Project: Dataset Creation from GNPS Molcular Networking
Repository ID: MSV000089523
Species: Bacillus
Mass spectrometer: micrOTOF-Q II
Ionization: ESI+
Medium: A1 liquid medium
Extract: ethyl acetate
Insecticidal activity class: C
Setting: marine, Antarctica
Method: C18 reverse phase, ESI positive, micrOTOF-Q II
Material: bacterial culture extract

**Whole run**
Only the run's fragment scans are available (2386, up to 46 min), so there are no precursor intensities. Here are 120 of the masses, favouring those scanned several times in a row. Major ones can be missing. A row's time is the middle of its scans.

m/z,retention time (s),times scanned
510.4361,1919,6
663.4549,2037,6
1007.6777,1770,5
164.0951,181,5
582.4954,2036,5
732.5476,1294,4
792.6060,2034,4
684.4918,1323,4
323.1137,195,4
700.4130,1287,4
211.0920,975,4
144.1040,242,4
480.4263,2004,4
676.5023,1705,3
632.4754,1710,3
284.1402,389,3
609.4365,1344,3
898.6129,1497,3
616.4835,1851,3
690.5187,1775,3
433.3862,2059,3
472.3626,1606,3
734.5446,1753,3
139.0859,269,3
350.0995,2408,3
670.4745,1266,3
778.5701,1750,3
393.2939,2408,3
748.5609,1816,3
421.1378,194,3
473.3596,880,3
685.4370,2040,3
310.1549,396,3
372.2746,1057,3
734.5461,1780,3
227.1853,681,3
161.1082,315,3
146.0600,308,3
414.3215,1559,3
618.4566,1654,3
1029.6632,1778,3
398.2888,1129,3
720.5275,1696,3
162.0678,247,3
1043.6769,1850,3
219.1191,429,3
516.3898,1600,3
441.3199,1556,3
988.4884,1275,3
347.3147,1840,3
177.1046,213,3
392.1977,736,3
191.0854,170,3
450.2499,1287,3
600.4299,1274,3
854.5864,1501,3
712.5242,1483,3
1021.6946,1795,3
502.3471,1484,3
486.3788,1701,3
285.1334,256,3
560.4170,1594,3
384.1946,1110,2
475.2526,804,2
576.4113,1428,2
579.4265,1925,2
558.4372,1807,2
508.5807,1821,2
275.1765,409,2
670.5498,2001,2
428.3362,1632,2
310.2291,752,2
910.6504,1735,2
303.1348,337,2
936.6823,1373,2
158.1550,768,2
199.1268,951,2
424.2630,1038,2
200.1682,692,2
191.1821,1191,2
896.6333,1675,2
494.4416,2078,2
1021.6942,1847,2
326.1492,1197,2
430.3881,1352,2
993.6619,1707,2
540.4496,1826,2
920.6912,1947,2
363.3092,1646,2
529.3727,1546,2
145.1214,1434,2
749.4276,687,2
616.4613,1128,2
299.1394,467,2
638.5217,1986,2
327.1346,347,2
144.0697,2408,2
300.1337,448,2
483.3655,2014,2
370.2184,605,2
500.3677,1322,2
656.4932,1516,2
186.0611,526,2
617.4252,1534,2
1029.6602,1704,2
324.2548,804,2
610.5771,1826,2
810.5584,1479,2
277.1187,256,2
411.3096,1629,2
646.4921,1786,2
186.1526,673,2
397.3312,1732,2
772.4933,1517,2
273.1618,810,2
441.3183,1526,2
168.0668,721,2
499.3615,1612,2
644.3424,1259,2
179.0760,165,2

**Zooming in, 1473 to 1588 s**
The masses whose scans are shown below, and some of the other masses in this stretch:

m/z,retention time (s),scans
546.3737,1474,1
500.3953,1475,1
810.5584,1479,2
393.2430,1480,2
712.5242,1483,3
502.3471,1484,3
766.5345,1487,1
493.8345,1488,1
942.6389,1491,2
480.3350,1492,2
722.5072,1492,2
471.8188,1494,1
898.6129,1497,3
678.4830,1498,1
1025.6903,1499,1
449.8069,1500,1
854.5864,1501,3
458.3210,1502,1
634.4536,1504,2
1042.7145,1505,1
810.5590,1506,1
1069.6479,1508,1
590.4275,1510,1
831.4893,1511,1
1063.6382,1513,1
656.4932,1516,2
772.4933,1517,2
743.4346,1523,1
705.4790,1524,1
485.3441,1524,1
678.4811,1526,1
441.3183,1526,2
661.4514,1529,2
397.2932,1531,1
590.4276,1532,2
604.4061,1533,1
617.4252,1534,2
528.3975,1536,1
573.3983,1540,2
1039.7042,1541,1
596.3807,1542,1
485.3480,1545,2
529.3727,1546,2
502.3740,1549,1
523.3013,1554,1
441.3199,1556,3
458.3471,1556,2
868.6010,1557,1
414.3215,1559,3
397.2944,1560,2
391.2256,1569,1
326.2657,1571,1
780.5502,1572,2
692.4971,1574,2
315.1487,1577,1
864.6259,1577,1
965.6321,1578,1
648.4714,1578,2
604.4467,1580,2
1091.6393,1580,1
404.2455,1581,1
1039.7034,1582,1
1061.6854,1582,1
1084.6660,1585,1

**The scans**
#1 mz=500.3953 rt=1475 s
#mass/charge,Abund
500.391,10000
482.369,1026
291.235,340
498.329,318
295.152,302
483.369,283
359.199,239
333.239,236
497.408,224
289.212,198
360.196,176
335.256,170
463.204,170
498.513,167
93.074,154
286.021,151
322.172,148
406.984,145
Losses from the precursor: NH3 to 483.369.

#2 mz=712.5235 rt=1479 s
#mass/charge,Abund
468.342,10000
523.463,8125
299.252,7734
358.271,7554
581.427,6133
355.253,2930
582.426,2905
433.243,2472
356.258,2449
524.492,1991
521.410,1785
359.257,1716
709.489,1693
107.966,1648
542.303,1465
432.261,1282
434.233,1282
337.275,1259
C37H70N5O8+; most likely C37H69N5O8 as [M+H]+. No structure assigned. A better scan would help confirm this.
Peak formulas, by exact mass:
  356.258 C23H34NO2+
  359.257 C23H35O3+
  432.261 C21H38NO8+

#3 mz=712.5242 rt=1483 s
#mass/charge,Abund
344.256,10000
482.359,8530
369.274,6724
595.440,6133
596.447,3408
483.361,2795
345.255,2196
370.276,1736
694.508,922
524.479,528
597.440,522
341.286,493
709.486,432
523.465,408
C37H70N5O8+; most likely C37H69N5O8 as [M+H]+. No structure assigned.
Peak formulas, by exact mass:
  482.359 C26H48N3O5+
  595.440 C32H59N4O6+
  694.508 C37H68N5O7+ (loss of H2O)

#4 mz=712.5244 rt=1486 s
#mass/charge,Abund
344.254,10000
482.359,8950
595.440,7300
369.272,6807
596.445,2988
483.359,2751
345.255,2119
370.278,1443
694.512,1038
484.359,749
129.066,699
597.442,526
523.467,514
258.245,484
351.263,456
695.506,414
C37H70N5O8+; most likely C37H69N5O8 as [M+H]+. No structure assigned.
Peak formulas, by exact mass:
  129.066 C5H9N2O2+
  258.245 C15H32NO2+
  482.359 C26H48N3O5+
  483.359 C23H51N2O8+
  595.440 C32H59N4O6+
  597.442 C33H61N2O7+
  694.512 C37H68N5O7+ (loss of H2O)

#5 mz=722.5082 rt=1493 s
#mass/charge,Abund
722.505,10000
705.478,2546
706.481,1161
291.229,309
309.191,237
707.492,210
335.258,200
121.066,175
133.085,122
C37H72NO12+; most likely C37H68O12 as [M+NH4]+. No structure assigned.
Peak formulas, by exact mass:
  121.066 C8H9O+
  133.085 C6H13O3+
  291.229 C19H31O2+
  309.191 C14H29O7+
  335.258 C21H35O3+
  705.478 C37H69O12+ (loss of NH3)
  722.505 precursor
Possible structures for C37H68O12 [M+NH4]+ (probability):
  CCCCCCCCCc1ccc(OCCOCCOCCOCCOCCOCCOCCOCCOCCOCCOCCO)cc1 (0.49)
  CCCCCCC(C)(C)c1ccc(OCCOCCOCCOCCOCCOCCOCCOCCOCCOCCOCCO)cc1 (0.05)
  CCC(C)CCC(CC)c1ccc(OCCOCCOCCOCCOCCOCCOCCOCCOCCOCCOCCO)cc1 (0.04)
  none of these (0.42)

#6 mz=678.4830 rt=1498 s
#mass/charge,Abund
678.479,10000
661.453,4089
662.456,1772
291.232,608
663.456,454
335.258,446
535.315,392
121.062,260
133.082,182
C35H68NO11+; most likely C35H64O11 as [M+NH4]+. No structure assigned.
Peak formulas, by exact mass:
  291.232 C19H31O2+
  335.258 C21H35O3+
  535.315 C26H47O11+
  661.453 C35H65O11+ (loss of NH3)
  678.479 precursor
Possible structures for C35H64O11 [M+NH4]+ (probability):
  CCCCCCCCCc1ccc(OCCOCCOCCOCCOCCOCCOCCOCCOCCOCCO)cc1 (0.49)
  CC(C)CCCCCCc1ccc(OCCOCCOCCOCCOCCOCCOCCOCCOCCOCCO)cc1 (0.04)
  CCCCCCCCCc1ccccc1OCCOCCOCCOCCOCCOCCOCCOCCOCCOCCO (0.04)
  CC(C)C(C)CC(C)(C)c1ccc(OCCOCCOCCOCCOCCOCCOCCOCCOCCOCCO)cc1 (0.04)
  CCCCCCC(C)(C)c1ccc(OCCOCCOCCOCCOCCOCCOCCOCCOCCOCCO)cc1 (0.04)
  none of these (0.35)

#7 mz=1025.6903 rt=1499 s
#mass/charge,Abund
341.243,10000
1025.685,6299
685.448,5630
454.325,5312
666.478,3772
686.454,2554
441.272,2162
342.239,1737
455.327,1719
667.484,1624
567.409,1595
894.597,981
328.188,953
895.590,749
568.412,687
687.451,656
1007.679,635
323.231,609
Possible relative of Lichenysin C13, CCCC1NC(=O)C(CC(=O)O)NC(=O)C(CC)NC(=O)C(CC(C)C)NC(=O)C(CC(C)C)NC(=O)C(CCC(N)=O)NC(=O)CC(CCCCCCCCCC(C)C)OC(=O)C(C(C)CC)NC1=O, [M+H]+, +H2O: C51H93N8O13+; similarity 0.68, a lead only.

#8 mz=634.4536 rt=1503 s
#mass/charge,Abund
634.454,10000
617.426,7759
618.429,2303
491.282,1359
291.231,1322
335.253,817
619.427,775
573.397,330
Tentatively Nonoxynol-9, CCCCCCCCCc1ccc(OCCOCCOCCOCCOCCOCCOCCOCCOCCO)cc1 (C33H60O10, [M+NH4]+).
Peak formulas, by exact mass:
  291.231 C19H31O2+
  335.253 C21H35O3+
  491.282 C24H43O10+
  573.397 C31H57O9+ (loss of C2H7NO)
  617.426 C33H61O10+ (loss of NH3)
  634.454 precursor
Possible structures for C33H60O10 [M+NH4]+ (probability):
  Nonoxynol-9, CCCCCCCCCc1ccc(OCCOCCOCCOCCOCCOCCOCCOCCOCCO)cc1 (0.52)
  CCC(C)CCC(CC)c1ccc(OCCOCCOCCOCCOCCOCCOCCOCCOCCO)cc1 (0.08)
  CCC(C)CC(C)(CC)c1ccc(OCCOCCOCCOCCOCCOCCOCCOCCOCCO)cc1 (0.07)
  CCCCCCC(C)(C)c1ccc(OCCOCCOCCOCCOCCOCCOCCOCCOCCO)cc1 (0.03)
  none of these (0.30)

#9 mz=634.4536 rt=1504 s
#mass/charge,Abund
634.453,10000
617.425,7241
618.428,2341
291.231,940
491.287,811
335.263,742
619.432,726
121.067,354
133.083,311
Tentatively Nonoxynol-9, CCCCCCCCCc1ccc(OCCOCCOCCOCCOCCOCCOCCOCCOCCO)cc1 (C33H60O10, [M+NH4]+).
Peak formulas, by exact mass:
  133.083 C6H13O3+
  291.231 C19H31O2+
  491.287 C24H43O10+
  617.425 C33H61O10+ (loss of NH3)
  634.453 precursor
Possible structures for C33H60O10 [M+NH4]+ (probability):
  Nonoxynol-9, CCCCCCCCCc1ccc(OCCOCCOCCOCCOCCOCCOCCOCCOCCO)cc1 (0.53)
  CCC(C)CCC(CC)c1ccc(OCCOCCOCCOCCOCCOCCOCCOCCOCCO)cc1 (0.08)
  CCC(C)CC(C)(CC)c1ccc(OCCOCCOCCOCCOCCOCCOCCOCCOCCO)cc1 (0.07)
  CCCCCCC(C)(C)c1ccc(OCCOCCOCCOCCOCCOCCOCCOCCOCCO)cc1 (0.03)
  none of these (0.29)

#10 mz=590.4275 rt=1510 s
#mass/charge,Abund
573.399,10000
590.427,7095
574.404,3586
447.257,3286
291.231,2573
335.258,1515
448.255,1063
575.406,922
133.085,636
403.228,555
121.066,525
Tentative composition C31H60NO9+.
Peak formulas, by exact mass:
  291.231 C19H31O2+
  403.228 C20H35O8+
  447.257 C22H39O9+
  448.255 C21H38NO9+
  573.399 C31H57O9+ (loss of NH3)
  590.427 precursor
Possible structures for C31H56O9 [M+NH4]+ (probability):
  CCCCCCCCCc1ccc(OCCOCCOCCOCCOCCOCCOCCOCCO)cc1 (0.13)
  CCCCCCC(C)(C)c1ccc(OCCOCCOCCOCCOCCOCCOCCOCCO)cc1 (0.07)
  none of these (0.80)

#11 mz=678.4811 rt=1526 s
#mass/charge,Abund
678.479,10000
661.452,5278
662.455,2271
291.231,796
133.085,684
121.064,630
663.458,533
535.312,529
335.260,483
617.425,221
C35H68NO11+; most likely C35H64O11 as [M+NH4]+. No structure assigned.
Peak formulas, by exact mass:
  121.064 C8H9O+
  133.085 C6H13O3+
  291.231 C19H31O2+
  535.312 C26H47O11+
  617.425 C33H61O10+ (loss of C2H7NO)
  661.452 C35H65O11+ (loss of NH3)
  678.479 precursor
Possible structures for C35H64O11 [M+NH4]+ (probability):
  CCCCCCCCCc1ccc(OCCOCCOCCOCCOCCOCCOCCOCCOCCOCCO)cc1 (0.49)
  CC(C)CCCCCCc1ccc(OCCOCCOCCOCCOCCOCCOCCOCCOCCOCCO)cc1 (0.04)
  CCCCCCCCCc1ccccc1OCCOCCOCCOCCOCCOCCOCCOCCOCCOCCO (0.04)
  CC(C)C(C)CC(C)(C)c1ccc(OCCOCCOCCOCCOCCOCCOCCOCCOCCOCCO)cc1 (0.04)
  CCCCCCC(C)(C)c1ccc(OCCOCCOCCOCCOCCOCCOCCOCCOCCOCCO)cc1 (0.04)
  none of these (0.35)

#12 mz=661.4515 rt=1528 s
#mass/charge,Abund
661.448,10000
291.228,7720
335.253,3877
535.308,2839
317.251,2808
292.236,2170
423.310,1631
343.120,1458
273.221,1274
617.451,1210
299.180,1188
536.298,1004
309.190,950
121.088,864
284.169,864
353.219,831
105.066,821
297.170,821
Appears at about the same time as scan 11, and together they fit one molecule, C35H64O11, as [M+NH4]+ there and [M+H]+ here. That would make the ion C35H65O11+.
Peak formulas, by exact mass:
  273.221 C19H29O+
  291.228 C19H31O2+
  297.170 C16H25O5+
  299.180 C23H23+
  309.190 C14H29O7+
  335.253 C21H35O3+
  343.120 C12H23O11+
  353.219 C16H33O8+
  423.310 C25H43O5+
  535.308 C26H47O11+

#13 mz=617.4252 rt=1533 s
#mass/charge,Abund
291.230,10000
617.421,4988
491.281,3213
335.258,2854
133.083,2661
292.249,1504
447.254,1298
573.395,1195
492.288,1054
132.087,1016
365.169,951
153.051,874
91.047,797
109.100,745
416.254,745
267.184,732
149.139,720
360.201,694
Tentatively Nonoxynol-9, CCCCCCCCCc1ccc(OCCOCCOCCOCCOCCOCCOCCOCCOCCO)cc1 (C33H60O10, [M+H]+).
Peak formulas, by exact mass:
  109.100 C8H13+
  133.083 C6H13O3+
  291.230 C19H31O2+
  335.258 C21H35O3+
  447.254 C22H39O9+
  491.281 C24H43O10+
  573.395 C31H57O9+ (loss of C2H4O)
  617.421 precursor
Possible structures for C33H60O10 [M+H]+ (probability):
  Nonoxynol-9, CCCCCCCCCc1ccc(OCCOCCOCCOCCOCCOCCOCCOCCOCCO)cc1 (0.61)
  none of these (0.39)

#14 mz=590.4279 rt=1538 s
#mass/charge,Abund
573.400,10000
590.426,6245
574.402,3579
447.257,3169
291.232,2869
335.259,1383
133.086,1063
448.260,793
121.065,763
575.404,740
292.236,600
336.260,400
Tentative composition C31H60NO9+.
Peak formulas, by exact mass:
  121.065 C8H9O+
  291.232 C19H31O2+
  447.257 C22H39O9+
  573.400 C31H57O9+ (loss of NH3)
  590.426 precursor
Possible structures for C31H56O9 [M+NH4]+ (probability):
  CCCCCCCCCc1ccc(OCCOCCOCCOCCOCCOCCOCCOCCO)cc1 (0.13)
  CCCCCCC(C)(C)c1ccc(OCCOCCOCCOCCOCCOCCOCCOCCO)cc1 (0.07)
  none of these (0.80)

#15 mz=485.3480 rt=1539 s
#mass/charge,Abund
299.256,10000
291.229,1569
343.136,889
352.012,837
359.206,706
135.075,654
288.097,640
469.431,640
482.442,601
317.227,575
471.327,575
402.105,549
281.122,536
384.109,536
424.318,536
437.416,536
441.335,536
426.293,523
Tentative composition C27H49O7+. This ion alone may not settle the call.
Peak formulas, by exact mass:
  291.229 C19H31O2+
  299.256 C18H35O3+
  317.227 C17H33O5+
  359.206 C18H31O7+
  471.327 C26H47O7+ (loss of CH2)

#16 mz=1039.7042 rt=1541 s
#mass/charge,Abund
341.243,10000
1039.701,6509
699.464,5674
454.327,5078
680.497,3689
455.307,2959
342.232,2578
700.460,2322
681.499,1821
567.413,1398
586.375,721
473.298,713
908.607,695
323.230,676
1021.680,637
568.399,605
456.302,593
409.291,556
Tentative composition C52H95N8O13+.
Peak formulas, by exact mass:
  342.232 C12H32N5O6+
  1021.680 C52H93N8O12+ (loss of H2O)
  1039.701 precursor

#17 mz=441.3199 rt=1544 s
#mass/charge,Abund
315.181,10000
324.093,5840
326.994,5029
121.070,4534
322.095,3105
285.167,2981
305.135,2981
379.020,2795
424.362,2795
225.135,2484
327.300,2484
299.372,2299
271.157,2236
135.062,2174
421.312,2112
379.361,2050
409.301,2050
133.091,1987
Tentative composition C25H45O6+. This ion alone may not settle the call. Some main peaks are unassigned, so the spectrum may be mixed.

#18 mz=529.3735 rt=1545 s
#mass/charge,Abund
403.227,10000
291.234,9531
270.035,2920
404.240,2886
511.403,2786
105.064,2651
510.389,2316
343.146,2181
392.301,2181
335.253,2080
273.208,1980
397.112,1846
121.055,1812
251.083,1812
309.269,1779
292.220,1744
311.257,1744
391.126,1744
Tentative composition C29H53O8+. This ion alone may not settle the call.

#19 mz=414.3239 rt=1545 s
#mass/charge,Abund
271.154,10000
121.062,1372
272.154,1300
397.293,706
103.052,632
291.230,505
Tentatively CCCCCCC(C)(C)c1ccc(OCCOCCOCCOCCO)cc1 or a related isomer (C23H40O5, [M+NH4]+).
Peak formulas, by exact mass:
  103.052 C8H7+
  271.154 C14H23O5+
  397.293 C23H41O5+ (loss of NH3)
Possible structures for C23H40O5 [M+NH4]+ (probability):
  CCCCCCC(C)(C)c1ccc(OCCOCCOCCOCCO)cc1 (0.41)
  none of these (0.59)

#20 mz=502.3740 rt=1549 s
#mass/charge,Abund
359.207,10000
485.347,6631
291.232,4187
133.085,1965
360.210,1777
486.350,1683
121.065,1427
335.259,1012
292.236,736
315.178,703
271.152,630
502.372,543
C27H52NO7+; most likely C27H48O7 as [M+NH4]+. No structure assigned.
Peak formulas, by exact mass:
  121.065 C8H9O+
  271.152 C14H23O5+
  315.178 C16H27O6+
  359.207 C18H31O7+
  485.347 C27H49O7+ (loss of NH3)
  502.372 precursor
Possible structures for C27H48O7 [M+NH4]+ (probability):
  CCCCCCC(C)(C)c1ccc(OCCOCCOCCOCCOCCOCCO)cc1 (0.16)
  CCCCCCCCCc1ccc(OCCOCCOCCOCCOCCOCCO)cc1 (0.04)
  none of these (0.80)

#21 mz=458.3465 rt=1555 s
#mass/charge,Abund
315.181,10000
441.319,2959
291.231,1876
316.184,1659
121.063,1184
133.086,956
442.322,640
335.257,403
C25H48NO6+; most likely C25H44O6 as [M+NH4]+. No structure assigned.
Peak formulas, by exact mass:
  121.063 C8H9O+
  315.181 C16H27O6+
  441.319 C25H45O6+ (loss of NH3)
Possible structures for C25H44O6 [M+NH4]+ (probability):
  CCCCCCC(C)(C)c1ccc(OCCOCCOCCOCCOCCO)cc1 (0.26)
  CCCCCCCCCc1ccc(OCCOCCOCCOCCOCCO)cc1 (0.11)
  CCCCCC(C)(CC)c1ccc(OCCOCCOCCOCCOCCO)cc1 (0.04)
  none of these (0.59)

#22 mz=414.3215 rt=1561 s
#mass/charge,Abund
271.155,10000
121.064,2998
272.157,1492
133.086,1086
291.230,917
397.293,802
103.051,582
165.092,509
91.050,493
Tentatively CCCCCCC(C)(C)c1ccc(OCCOCCOCCOCCO)cc1 or a related isomer (C23H40O5, [M+NH4]+).
Peak formulas, by exact mass:
  121.064 C8H9O+
  165.092 C10H13O2+
  271.155 C14H23O5+
  397.293 C23H41O5+ (loss of NH3)
Possible structures for C23H40O5 [M+NH4]+ (probability):
  CCCCCCC(C)(C)c1ccc(OCCOCCOCCOCCO)cc1 (0.41)
  none of these (0.59)

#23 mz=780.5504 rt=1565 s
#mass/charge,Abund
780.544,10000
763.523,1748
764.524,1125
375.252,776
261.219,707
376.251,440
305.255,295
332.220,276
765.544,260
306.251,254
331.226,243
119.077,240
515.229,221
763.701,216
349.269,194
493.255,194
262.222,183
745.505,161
Losses from the precursor: NH3 to 763.523.

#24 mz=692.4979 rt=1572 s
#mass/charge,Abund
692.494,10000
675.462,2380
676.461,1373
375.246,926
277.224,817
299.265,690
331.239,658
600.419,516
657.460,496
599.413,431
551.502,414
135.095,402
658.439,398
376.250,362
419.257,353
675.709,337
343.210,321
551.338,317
Tentative composition C36H70NO11+. A better scan would help confirm this.
Peak formulas, by exact mass:
  331.239 C25H31+
  343.210 C18H31O6+
  551.338 C27H51O11+
  551.502 C35H67O4+
  599.413 C33H59O9+
  657.460 C36H65O10+ (loss of H2O + NH3)
  675.462 C36H67O11+ (loss of NH3)
  676.461 C35H66NO11+ (loss of CH4)
  692.494 precursor

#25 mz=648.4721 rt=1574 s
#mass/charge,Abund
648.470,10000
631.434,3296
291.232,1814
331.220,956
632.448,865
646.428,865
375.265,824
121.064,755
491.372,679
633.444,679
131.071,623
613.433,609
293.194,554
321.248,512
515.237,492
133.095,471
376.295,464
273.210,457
Tentative composition C34H66NO10+. A better scan would help confirm this.
Peak formulas, by exact mass:
  121.064 C8H9O+
  131.071 C6H11O3+
  291.232 C19H31O2+
  293.194 C14H29O6+
  613.433 C34H61O9+ (loss of H2O + NH3)
  631.434 C34H63O10+ (loss of NH3)
  648.470 precursor

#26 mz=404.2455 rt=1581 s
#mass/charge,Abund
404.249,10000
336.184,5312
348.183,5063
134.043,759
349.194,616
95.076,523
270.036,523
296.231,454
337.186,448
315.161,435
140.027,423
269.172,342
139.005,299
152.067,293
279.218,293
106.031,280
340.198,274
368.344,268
Losses from the precursor: C4H8 to 348.183, C5H8 to 336.184. Ranked ion formulas (unconfirmed): C20H38NO5S+ 0.25.

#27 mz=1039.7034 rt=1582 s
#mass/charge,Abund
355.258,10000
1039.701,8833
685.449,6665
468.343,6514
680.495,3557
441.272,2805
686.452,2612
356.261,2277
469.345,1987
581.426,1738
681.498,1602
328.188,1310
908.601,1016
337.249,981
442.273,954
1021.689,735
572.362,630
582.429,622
[M+NH4]+ of C52H91N7O13; probably Surfactin, CCCCCCCCCCCC1CC(=O)NC(CCC(=O)O)C(=O)NC(CC(C)C)C(=O)NC(CC(C)C)C(=O)NC(C(C)C)C(=O)NC(CC(=O)O)C(=O)NC(CC(C)C)C(=O)NC(CC(C)C)C(=O)O1 or a near isomer.
Peak formulas, by exact mass:
  1021.689 C52H93N8O12+ (loss of H2O)
  1039.701 precursor

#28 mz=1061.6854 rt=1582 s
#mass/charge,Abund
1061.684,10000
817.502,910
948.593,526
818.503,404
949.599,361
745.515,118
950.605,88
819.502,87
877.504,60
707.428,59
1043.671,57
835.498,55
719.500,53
Tentative composition C52H94N8NaO13+. This ion alone may not settle the call.
Peak formulas, by exact mass:
  1043.671 C52H92N8NaO12+ (loss of H2O)
  1061.684 precursor

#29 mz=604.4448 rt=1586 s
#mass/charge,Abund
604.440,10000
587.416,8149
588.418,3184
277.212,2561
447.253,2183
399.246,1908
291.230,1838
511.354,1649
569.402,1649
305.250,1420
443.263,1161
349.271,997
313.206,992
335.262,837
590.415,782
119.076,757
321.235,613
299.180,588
Losses from the precursor: NH3 to 587.416, H2O + NH3 to 569.402.

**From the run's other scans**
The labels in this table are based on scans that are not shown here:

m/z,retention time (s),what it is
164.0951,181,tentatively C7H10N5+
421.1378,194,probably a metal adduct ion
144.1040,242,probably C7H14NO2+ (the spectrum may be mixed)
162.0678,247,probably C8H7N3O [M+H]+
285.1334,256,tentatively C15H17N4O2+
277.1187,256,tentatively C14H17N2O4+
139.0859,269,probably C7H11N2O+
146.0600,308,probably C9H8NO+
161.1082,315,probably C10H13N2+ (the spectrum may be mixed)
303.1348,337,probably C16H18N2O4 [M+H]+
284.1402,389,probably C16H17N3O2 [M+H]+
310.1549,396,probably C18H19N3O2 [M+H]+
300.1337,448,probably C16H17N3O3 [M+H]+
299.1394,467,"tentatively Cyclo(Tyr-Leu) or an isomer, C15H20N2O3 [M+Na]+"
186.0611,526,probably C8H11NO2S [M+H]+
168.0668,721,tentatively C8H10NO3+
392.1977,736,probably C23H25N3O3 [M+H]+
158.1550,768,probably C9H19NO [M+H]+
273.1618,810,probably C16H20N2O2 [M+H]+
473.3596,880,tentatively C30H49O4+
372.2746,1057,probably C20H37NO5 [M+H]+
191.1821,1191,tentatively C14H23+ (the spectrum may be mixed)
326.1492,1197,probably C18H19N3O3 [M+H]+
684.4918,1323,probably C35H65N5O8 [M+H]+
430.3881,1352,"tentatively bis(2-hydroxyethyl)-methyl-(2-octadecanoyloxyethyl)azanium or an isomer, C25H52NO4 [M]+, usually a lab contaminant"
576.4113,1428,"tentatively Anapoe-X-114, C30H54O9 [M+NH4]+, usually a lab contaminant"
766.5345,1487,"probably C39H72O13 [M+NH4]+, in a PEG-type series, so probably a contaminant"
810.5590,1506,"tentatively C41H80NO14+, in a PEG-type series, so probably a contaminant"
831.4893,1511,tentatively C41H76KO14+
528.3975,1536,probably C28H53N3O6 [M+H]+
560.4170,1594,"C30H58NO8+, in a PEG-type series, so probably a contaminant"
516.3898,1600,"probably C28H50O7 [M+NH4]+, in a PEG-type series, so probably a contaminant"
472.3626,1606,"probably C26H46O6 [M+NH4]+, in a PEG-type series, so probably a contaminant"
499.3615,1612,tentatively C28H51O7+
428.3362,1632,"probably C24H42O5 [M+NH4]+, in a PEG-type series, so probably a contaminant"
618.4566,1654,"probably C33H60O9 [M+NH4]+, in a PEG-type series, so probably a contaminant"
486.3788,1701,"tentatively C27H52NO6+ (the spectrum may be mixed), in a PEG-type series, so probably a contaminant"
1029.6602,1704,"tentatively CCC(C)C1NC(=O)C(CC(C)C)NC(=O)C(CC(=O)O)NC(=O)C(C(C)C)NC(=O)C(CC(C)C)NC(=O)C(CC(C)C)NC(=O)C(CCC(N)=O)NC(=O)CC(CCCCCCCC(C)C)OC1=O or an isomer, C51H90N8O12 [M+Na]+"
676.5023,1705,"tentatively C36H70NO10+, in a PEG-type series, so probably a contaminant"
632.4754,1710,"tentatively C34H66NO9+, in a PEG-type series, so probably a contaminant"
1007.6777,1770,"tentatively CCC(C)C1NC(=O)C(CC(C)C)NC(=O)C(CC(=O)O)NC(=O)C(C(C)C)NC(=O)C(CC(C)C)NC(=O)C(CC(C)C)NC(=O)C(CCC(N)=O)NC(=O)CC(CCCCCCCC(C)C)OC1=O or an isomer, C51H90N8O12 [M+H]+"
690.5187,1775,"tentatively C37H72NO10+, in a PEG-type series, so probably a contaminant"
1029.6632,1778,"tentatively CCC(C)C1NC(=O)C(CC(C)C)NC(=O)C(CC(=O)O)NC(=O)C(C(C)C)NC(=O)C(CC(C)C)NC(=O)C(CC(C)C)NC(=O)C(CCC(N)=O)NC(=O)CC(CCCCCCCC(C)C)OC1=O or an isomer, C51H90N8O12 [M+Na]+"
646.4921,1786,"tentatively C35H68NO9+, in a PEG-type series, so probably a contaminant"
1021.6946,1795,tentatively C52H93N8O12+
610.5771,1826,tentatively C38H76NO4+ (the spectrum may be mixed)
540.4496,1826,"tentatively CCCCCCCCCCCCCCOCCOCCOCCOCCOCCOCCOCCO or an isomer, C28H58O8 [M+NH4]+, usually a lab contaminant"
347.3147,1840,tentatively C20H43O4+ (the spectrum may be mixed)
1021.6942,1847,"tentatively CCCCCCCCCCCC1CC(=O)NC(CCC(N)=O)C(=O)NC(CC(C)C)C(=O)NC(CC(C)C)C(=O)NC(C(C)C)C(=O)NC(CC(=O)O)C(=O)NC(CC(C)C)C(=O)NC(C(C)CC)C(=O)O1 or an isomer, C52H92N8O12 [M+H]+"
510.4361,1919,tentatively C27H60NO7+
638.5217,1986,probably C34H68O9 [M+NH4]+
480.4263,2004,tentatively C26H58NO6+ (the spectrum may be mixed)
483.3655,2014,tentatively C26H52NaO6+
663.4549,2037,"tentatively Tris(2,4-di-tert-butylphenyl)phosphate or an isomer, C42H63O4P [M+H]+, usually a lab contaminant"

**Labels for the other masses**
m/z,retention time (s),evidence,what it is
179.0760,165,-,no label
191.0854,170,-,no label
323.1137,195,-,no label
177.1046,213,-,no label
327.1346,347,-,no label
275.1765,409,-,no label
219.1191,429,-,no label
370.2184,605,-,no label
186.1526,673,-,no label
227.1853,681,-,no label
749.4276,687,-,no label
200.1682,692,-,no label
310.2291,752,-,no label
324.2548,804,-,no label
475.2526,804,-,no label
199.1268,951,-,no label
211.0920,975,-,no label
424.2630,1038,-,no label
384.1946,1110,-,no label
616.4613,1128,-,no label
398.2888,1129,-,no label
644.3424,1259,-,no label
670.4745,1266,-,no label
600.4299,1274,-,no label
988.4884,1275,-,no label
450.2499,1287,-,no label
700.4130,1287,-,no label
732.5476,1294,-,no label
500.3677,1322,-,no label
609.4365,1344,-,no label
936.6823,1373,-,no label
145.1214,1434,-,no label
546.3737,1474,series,"probably a PEG-type polymer or detergent, in a series 44.026 Da apart in neutral mass"
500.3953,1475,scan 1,no label
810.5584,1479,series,"probably a PEG-type polymer or detergent, in a series 44.026 Da apart in neutral mass"
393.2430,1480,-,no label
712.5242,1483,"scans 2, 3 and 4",probably C37H69N5O8 [M+H]+
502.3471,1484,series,"probably a PEG-type polymer or detergent, in a series 44.026 Da apart in neutral mass"
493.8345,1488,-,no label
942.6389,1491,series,"probably a PEG-type polymer or detergent, in a series 44.026 Da apart in neutral mass"
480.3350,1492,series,"probably a PEG-type polymer or detergent, in a series 44.026 Da apart in neutral mass"
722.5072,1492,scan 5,"probably C37H68O12 [M+NH4]+, in a PEG-type series, so probably a contaminant"
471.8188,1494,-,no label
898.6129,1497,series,"probably a PEG-type polymer or detergent, in a series 44.026 Da apart in neutral mass"
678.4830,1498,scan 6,"probably C35H64O11 [M+NH4]+, in a PEG-type series, so probably a contaminant"
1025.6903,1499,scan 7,no label
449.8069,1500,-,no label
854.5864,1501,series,"probably a PEG-type polymer or detergent, in a series 44.026 Da apart in neutral mass"
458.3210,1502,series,"probably a PEG-type polymer or detergent, in a series 44.026 Da apart in neutral mass"
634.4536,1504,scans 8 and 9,"tentatively Nonoxynol-9, C33H60O10 [M+NH4]+, usually a lab contaminant"
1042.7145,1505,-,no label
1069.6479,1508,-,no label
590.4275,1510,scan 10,"tentatively C31H60NO9+, in a PEG-type series, so probably a contaminant"
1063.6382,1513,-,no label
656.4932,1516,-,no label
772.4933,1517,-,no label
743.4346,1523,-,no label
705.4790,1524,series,"probably a PEG-type polymer or detergent, in a series 44.026 Da apart in neutral mass"
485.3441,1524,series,"probably a PEG-type polymer or detergent, in a series 44.026 Da apart in neutral mass"
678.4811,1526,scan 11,"probably C35H64O11 [M+NH4]+, in a PEG-type series, so probably a contaminant"
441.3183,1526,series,"probably a PEG-type polymer or detergent, in a series 44.026 Da apart in neutral mass"
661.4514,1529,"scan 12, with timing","probably [M+H]+ of the molecule that gives 678.4811 (C35H64O11), in a PEG-type series, so probably a contaminant"
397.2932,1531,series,"probably a PEG-type polymer or detergent, in a series 44.026 Da apart in neutral mass"
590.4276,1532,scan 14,"tentatively C31H60NO9+, in a PEG-type series, so probably a contaminant"
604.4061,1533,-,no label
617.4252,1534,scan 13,"tentatively Nonoxynol-9, C33H60O10 [M+H]+, usually a lab contaminant"
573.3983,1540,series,"probably a PEG-type polymer or detergent, in a series 44.026 Da apart in neutral mass"
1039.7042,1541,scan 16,tentatively C52H95N8O13+
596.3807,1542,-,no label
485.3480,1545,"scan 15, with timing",probably [M+H]+ of the molecule that gives 502.3740 (C27H48O7)
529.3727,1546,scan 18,"tentatively C29H53O8+, in a PEG-type series, so probably a contaminant"
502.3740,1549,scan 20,probably C27H48O7 [M+NH4]+
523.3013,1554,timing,probably [M+K]+ of the molecule that gives 502.3740 (C27H48O7)
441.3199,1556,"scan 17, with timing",probably [M+H]+ of the molecule that gives 458.3471 (C25H44O6)
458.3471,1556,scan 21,probably C25H44O6 [M+NH4]+
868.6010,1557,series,"probably a PEG-type polymer or detergent, in a series 44.026 Da apart in neutral mass"
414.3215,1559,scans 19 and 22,"tentatively CCCCCCC(C)(C)c1ccc(OCCOCCOCCOCCO)cc1 or an isomer, C23H40O5 [M+NH4]+, usually a lab contaminant"
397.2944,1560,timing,"probably [M+H]+ of the molecule that gives 414.3215 (tentatively CCCCCCC(C)(C)c1ccc(OCCOCCOCCOCCO)cc1 or an isomer), usually a lab contaminant"
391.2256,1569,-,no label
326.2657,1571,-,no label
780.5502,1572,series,"probably a PEG-type polymer or detergent, in a series 44.026 Da apart in neutral mass"
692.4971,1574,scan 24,"tentatively C36H70NO11+, in a PEG-type series, so probably a contaminant"
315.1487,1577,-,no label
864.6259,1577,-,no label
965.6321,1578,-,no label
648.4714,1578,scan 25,"tentatively C34H66NO10+, in a PEG-type series, so probably a contaminant"
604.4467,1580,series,"probably a PEG-type polymer or detergent, in a series 44.026 Da apart in neutral mass"
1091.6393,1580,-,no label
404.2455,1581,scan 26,no label
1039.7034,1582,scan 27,"likely Surfactin or an isomer, C52H91N7O13 [M+NH4]+"
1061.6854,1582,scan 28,tentatively C52H94N8NaO13+
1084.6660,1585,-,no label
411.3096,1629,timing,"probably [M+H]+ of the molecule that gives 428.3362 (C24H42O5), in a PEG-type series, so probably a contaminant"
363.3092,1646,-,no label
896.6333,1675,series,"probably a PEG-type polymer or detergent, in a series 44.026 Da apart in neutral mass"
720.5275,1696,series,"probably a PEG-type polymer or detergent, in a series 44.026 Da apart in neutral mass"
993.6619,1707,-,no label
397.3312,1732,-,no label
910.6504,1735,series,"probably a PEG-type polymer or detergent, in a series 44.026 Da apart in neutral mass"
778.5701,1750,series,"probably a PEG-type polymer or detergent, in a series 44.026 Da apart in neutral mass"
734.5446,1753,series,"probably a PEG-type polymer or detergent, in a series 44.026 Da apart in neutral mass"
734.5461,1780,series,"probably a PEG-type polymer or detergent, in a series 44.026 Da apart in neutral mass"
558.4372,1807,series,"probably a PEG-type polymer or detergent, in a series 44.026 Da apart in neutral mass"
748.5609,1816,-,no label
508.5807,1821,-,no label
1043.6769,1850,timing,probably [M+Na]+ of the molecule that gives 1021.6942 (C52H92N8O12)
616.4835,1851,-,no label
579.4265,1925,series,"probably a PEG-type polymer or detergent, in a series 44.026 Da apart in neutral mass"
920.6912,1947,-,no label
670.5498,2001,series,"probably a PEG-type polymer or detergent, in a series 44.026 Da apart in neutral mass"
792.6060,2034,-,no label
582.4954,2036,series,"probably a PEG-type polymer or detergent, in a series 44.026 Da apart in neutral mass"
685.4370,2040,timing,"probably [M+Na]+ of the molecule that gives 663.4549 (tentatively Tris(2,4-di-tert-butylphenyl)phosphate or an isomer), usually a lab contaminant"
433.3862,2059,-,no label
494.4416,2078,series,"probably a PEG-type polymer or detergent, in a series 44.026 Da apart in neutral mass"
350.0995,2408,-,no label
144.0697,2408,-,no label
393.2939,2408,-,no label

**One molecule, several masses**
- At 1526 s, 2 masses probably come from one molecule, C35H64O11, in a PEG-type series, so probably a contaminant: 678.4811 [M+NH4]+ and 661.4514 [M+H]+.
- At 1549 s, 3 masses probably come from one molecule, C27H48O7: 502.3740 [M+NH4]+, 485.3480 [M+H]+ and 523.3013 [M+K]+.
- At 1556 s, 2 masses probably come from one molecule, C25H44O6: 458.3471 [M+NH4]+ and 441.3199 [M+H]+.
- At 1559 s, 2 masses probably come from one molecule, tentatively CCCCCCC(C)(C)c1ccc(OCCOCCOCCOCCO)cc1 or an isomer (C23H40O5), usually a lab contaminant: 414.3215 [M+NH4]+ and 397.2944 [M+H]+.
- At 1632 s, 2 masses probably come from one molecule, C24H42O5, in a PEG-type series, so probably a contaminant: 428.3362 [M+NH4]+ and 411.3096 [M+H]+.
- At 1847 s, 2 masses probably come from one molecule, tentatively CCCCCCCCCCCC1CC(=O)NC(CCC(N)=O)C(=O)NC(CC(C)C)C(=O)NC(CC(C)C)C(=O)NC(C(C)C)C(=O)NC(CC(=O)O)C(=O)NC(CC(C)C)C(=O)NC(C(C)CC)C(=O)O1 or an isomer (C52H92N8O12): 1021.6942 [M+H]+ and 1043.6769 [M+Na]+.
- At 2037 s, 2 masses probably come from one molecule, tentatively Tris(2,4-di-tert-butylphenyl)phosphate or an isomer (C42H63O4P), usually a lab contaminant: 663.4549 [M+H]+ and 685.4370 [M+Na]+.